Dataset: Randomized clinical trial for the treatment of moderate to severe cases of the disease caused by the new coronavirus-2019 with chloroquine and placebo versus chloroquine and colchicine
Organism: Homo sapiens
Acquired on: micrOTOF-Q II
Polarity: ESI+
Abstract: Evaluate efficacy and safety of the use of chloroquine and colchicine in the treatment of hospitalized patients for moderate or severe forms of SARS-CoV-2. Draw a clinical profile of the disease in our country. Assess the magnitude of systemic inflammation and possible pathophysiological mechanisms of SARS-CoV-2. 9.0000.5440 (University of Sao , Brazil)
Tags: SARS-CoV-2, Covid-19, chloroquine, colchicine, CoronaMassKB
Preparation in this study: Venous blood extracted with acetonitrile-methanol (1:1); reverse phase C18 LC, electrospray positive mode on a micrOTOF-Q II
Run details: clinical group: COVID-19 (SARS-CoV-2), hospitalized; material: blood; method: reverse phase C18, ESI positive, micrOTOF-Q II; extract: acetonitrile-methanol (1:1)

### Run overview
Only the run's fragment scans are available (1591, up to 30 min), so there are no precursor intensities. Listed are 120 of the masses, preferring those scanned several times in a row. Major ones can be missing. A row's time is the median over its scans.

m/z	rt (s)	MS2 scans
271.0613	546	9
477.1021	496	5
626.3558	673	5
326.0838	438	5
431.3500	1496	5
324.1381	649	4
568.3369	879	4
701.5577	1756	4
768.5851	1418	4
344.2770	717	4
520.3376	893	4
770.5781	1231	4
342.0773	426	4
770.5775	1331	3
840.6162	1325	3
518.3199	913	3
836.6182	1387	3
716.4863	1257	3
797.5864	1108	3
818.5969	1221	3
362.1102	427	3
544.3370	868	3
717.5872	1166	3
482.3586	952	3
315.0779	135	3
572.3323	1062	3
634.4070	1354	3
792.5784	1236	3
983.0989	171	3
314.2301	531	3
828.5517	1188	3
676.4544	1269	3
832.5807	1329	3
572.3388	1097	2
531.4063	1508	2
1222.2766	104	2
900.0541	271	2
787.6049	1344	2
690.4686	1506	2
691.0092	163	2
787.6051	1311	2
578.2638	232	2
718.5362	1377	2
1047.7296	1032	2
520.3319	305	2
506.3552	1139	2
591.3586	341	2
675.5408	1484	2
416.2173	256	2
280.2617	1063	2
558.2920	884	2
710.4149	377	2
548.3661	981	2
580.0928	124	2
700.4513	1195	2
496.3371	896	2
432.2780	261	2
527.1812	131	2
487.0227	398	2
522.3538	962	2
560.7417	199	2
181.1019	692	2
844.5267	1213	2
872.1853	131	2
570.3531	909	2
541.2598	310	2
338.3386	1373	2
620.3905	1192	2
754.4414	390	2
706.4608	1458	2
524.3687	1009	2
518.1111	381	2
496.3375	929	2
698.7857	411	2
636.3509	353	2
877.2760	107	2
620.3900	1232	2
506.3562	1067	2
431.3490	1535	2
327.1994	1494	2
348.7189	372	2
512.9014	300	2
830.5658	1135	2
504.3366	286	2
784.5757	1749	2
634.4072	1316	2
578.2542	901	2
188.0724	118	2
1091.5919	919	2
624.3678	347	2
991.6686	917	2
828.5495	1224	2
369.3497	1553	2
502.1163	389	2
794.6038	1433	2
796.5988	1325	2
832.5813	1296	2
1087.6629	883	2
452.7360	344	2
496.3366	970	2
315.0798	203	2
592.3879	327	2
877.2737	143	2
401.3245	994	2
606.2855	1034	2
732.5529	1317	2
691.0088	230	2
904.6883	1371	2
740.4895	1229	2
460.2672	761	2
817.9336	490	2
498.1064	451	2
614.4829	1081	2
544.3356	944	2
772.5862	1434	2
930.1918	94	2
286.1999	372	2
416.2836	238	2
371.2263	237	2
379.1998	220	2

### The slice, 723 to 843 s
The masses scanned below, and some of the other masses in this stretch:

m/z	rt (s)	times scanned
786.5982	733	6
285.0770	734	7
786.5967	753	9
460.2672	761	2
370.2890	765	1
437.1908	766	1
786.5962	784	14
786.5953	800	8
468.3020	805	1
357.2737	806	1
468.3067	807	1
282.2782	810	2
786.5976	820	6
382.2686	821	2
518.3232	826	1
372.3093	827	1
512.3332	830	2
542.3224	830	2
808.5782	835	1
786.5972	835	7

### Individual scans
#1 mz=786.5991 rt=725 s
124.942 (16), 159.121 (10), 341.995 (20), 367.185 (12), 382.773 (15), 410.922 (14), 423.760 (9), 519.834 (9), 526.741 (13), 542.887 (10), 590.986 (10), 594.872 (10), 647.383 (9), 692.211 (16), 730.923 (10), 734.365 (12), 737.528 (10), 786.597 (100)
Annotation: Ion formula probably C44H85NO8P+. This scan alone may not settle the call. Much of the strong signal is not assigned to this ion.

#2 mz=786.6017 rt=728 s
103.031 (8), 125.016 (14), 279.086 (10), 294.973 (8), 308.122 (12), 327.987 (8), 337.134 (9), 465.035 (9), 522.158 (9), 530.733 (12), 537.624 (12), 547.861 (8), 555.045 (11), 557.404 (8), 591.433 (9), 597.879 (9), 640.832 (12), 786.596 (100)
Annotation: Ion formula probably C44H85NO8P+. This scan alone may not settle the call.

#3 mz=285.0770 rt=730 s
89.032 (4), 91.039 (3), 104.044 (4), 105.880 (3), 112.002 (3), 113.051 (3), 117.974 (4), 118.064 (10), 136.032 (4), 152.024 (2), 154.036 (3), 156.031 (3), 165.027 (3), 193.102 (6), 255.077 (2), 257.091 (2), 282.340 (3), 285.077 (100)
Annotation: Ion formula probably C16H14ClN2O+. This scan alone may not settle the call.

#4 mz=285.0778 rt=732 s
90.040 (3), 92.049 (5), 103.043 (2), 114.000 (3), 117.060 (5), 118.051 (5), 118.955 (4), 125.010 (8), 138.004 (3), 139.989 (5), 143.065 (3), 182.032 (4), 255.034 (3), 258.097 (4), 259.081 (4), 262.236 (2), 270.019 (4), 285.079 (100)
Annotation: Ion formula probably C16H14ClN2O+. This scan alone may not settle the call.

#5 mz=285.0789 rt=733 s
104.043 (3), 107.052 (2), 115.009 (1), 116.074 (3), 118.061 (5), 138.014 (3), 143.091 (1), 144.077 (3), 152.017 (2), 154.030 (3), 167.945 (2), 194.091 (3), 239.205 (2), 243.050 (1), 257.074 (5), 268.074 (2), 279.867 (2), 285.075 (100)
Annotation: Ion formula probably C16H14ClN2O+. This scan alone may not settle the call.

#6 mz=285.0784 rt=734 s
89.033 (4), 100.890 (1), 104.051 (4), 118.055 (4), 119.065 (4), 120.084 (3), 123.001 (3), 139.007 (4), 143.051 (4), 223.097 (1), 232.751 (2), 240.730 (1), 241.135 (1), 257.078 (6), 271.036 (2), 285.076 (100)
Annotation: Ion formula probably C16H14ClN2O+. This scan alone may not settle the call.

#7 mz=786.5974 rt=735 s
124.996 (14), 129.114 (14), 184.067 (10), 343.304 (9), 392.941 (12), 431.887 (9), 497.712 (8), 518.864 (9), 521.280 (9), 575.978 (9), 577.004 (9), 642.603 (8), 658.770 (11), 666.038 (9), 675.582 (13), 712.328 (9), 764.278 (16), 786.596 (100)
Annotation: Ion formula probably C44H85NO8P+.

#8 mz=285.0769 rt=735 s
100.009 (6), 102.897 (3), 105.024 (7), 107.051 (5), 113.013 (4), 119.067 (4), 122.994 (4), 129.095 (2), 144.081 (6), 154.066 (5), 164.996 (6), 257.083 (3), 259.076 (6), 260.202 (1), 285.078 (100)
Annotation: Mass differences fit CO to 257.083. Small ions: 144.081 C10H10N+. No confident formula. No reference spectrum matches.

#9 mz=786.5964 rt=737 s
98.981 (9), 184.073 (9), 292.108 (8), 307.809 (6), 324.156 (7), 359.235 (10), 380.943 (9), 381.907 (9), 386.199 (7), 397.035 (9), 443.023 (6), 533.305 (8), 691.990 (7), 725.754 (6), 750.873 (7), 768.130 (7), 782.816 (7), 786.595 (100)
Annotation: phosphatidylcholine; PC 36:2; C44H84NO8P; [M+H]+.
Peaks: 292.108 C15H19NO3P+; 786.595 C44H85NO8P+ precursor

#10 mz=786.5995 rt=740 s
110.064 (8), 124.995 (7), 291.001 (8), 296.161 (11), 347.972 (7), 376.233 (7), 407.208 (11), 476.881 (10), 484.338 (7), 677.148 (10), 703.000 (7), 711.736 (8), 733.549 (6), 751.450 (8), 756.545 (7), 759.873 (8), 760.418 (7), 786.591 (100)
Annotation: Ion formula probably C44H85NO8P+. This scan alone may not settle the call.

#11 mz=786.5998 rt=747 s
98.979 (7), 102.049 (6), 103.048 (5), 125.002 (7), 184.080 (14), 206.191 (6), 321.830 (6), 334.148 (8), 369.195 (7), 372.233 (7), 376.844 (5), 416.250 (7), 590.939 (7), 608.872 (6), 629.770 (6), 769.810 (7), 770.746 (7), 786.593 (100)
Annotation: Ion formula probably C44H85NO8P+.

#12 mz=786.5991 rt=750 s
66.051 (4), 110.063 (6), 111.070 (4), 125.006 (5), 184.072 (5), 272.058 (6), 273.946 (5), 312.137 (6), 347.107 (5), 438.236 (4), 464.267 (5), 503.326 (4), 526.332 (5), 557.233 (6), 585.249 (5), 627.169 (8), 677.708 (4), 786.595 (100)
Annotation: [M+H]+ of PC 36:2, C44H84NO8P (rule-based lipid annotation).
Peaks: 184.072 C5H15NO4P+; 786.595 C44H85NO8P+ precursor

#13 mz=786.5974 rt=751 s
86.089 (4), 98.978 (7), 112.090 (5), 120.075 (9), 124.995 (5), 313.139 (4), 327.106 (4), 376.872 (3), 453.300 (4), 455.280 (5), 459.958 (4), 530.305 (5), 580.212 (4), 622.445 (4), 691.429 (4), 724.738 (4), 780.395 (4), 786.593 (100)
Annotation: Ion formula probably C44H85NO8P+. This scan alone may not settle the call.

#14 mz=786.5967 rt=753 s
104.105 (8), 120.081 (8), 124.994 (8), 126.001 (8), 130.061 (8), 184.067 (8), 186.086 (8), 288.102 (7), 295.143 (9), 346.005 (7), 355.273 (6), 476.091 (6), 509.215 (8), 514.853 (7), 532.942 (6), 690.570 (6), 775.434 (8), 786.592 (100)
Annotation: Ion formula probably C44H85NO8P+.

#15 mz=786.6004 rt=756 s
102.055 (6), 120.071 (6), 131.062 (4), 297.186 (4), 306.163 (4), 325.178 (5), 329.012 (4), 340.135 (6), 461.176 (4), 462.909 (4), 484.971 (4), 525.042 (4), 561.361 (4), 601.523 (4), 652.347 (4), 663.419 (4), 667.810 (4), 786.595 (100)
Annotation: Ion formula probably C44H85NO8P+. This scan alone may not settle the call.

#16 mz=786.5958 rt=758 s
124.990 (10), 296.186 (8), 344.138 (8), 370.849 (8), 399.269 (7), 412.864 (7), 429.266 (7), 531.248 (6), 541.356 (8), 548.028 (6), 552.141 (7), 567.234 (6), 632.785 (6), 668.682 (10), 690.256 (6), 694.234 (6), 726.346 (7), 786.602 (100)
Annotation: Ion formula probably C44H85NO8P+. This scan alone may not settle the call.

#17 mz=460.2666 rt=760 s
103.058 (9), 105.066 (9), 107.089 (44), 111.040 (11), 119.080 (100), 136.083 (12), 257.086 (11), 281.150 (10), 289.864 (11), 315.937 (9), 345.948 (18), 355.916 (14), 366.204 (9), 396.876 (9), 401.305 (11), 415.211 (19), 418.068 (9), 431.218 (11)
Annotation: Ion formula probably C26H38NO6+. This scan alone may not settle the call. Much of the strong signal is not assigned to this ion.

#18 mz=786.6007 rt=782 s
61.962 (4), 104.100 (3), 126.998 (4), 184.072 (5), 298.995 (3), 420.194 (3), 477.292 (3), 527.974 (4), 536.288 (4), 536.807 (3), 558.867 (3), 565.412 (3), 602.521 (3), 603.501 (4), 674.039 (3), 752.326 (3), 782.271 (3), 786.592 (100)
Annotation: [M+H]+ of PC 36:2, C44H84NO8P (rule-based lipid annotation).
Peaks: 184.072 C5H15NO4P+; 477.292 C24H46O7P+; 602.521 C35H73NO4P+ loss of C9H12O4; 603.501 C38H67O5+; 786.592 C44H85NO8P+ precursor

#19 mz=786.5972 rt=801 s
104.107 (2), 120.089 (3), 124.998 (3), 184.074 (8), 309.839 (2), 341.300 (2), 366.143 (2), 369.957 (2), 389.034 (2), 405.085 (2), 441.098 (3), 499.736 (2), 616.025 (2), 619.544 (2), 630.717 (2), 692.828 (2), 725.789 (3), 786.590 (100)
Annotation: PC 36:2, C44H84NO8P, [M+H]+; phosphatidylcholine by its class-specific fragments.
Peaks: 104.107 C5H14NO+; 124.998 C2H6O4P+; 366.143 C18H25NO5P+; 786.590 C44H85NO8P+ precursor

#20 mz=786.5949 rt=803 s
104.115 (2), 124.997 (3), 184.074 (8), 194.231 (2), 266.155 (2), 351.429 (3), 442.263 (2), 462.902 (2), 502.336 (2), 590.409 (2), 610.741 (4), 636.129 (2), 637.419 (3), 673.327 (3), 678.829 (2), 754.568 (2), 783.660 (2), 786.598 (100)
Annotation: [M+H]+ of PC 36:2, C44H84NO8P (rule-based lipid annotation).
Peaks: 266.155 C18H20NO+; 754.568 C43H81NO7P+ loss of CH4O; 786.598 C44H85NO8P+ precursor

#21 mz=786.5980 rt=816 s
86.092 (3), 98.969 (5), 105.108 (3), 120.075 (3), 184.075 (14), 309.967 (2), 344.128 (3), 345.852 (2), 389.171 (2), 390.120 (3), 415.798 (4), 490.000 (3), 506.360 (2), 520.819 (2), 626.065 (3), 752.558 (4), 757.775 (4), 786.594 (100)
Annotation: PC 36:2, C44H84NO8P, [M+H]+; phosphatidylcholine by its class-specific fragments. Sum composition; the individual chains are not resolved.
Peaks: 184.075 C12H10NO+; 506.360 C26H53NO6P+; 752.558 C43H79NO7P+; 786.594 C44H85NO8P+ precursor

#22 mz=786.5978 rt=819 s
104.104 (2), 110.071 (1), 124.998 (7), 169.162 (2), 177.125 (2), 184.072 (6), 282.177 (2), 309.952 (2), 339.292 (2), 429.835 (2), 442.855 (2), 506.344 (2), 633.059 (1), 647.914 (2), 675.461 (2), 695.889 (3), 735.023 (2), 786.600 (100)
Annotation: PC 36:2, C44H84NO8P, [M+H]+; phosphatidylcholine by its class-specific fragments. Sum composition; the individual chains are not resolved.
Peaks: 184.072 C5H15NO4P+; 786.600 C44H85NO8P+ precursor

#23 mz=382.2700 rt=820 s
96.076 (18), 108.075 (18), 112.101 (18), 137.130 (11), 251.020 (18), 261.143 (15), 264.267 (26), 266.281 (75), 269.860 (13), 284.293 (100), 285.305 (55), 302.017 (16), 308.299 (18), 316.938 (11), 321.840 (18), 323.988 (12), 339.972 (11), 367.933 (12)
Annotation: Likely the lipid SPBP 18:0;O2 (C18H40NO5P, [M+H]+).

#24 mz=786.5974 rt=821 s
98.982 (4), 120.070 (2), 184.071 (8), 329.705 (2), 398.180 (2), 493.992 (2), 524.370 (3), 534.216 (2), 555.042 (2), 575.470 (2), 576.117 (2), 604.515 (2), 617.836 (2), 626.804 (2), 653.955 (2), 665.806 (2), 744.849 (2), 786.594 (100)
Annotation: PC 36:2, C44H84NO8P, [M+H]+; phosphatidylcholine by its class-specific fragments.
Peaks: 524.370 C26H55NO7P+; 575.470 C36H63O5+; 786.594 C44H85NO8P+ precursor

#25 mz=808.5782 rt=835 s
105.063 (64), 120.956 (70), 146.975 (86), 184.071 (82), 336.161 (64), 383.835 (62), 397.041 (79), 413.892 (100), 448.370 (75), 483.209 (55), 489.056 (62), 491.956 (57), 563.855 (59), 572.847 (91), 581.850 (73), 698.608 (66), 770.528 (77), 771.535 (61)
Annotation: Ion formula probably C44H84NNaO8P+. This ion alone may not settle the call. Much of the strong signal is not assigned to this ion.

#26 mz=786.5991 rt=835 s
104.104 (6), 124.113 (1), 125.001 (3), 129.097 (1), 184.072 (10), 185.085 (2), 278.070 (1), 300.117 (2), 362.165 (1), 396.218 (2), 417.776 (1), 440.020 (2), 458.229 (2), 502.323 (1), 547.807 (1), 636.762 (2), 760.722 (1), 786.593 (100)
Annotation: Level 3: PC 36:2 | C44H84NO8P | [M+H]+. Sum composition; the individual chains are not resolved.
Peaks: 124.113 C8H14N+; 125.001 C2H6O4P+; 184.072 C5H15NO4P+; 300.117 C10H23NO7P+; 502.323 C26H49NO6P+; 786.593 C44H85NO8P+ precursor

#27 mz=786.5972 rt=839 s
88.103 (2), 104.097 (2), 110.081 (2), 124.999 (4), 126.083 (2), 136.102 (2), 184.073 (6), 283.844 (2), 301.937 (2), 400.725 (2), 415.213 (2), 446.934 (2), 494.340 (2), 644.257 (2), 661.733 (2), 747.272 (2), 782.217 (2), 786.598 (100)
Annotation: [M+H]+ of PC 36:2, C44H84NO8P (rule-based lipid annotation).
Peaks: 124.999 C2H6O4P+; 184.073 C5H15NO4P+; 786.598 C44H85NO8P+ precursor

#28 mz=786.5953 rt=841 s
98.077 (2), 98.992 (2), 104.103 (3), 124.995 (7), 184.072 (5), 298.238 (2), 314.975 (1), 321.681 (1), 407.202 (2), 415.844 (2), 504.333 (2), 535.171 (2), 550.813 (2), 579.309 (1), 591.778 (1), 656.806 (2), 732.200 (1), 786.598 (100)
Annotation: Level 3: PC 36:2 | C44H84NO8P | [M+H]+. Sum composition; the individual chains are not resolved.
Peaks: 184.072 C5H15NO4P+; 298.238 C17H32NO3+; 786.598 C44H85NO8P+ precursor

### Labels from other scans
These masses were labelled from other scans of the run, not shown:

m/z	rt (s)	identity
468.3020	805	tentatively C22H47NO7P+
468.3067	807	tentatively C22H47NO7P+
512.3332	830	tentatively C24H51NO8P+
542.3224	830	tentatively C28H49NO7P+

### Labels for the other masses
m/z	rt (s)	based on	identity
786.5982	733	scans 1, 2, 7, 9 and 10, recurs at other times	PC 36:2, C44H84NO8P [M+H]+ (perhaps background, or a peak's tail)
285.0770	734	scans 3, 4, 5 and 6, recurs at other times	tentatively C16H14ClN2O+ (perhaps background, or a peak's tail)
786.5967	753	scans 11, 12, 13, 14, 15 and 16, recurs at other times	PC 36:2, C44H84NO8P [M+H]+ (perhaps background, or a peak's tail)
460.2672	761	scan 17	tentatively C26H38NO6+ (the spectrum may be mixed)
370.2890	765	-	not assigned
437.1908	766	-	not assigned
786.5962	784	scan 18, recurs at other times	PC 36:2, C44H84NO8P [M+H]+ (perhaps background, or a peak's tail)
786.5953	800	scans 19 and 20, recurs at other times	PC 36:2, C44H84NO8P [M+H]+ (perhaps background, or a peak's tail)
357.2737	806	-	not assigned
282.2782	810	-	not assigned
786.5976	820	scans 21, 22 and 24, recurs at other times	PC 36:2, C44H84NO8P [M+H]+ (perhaps background, or a peak's tail)
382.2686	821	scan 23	likely SPBP 18:0;O2, C18H40NO5P [M+H]+
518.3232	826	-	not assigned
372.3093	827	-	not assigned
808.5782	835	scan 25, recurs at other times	tentatively C44H84NNaO8P+ (the spectrum may be mixed) (perhaps background, or a peak's tail)
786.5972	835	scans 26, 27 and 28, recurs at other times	PC 36:2, C44H84NO8P [M+H]+ (perhaps background, or a peak's tail)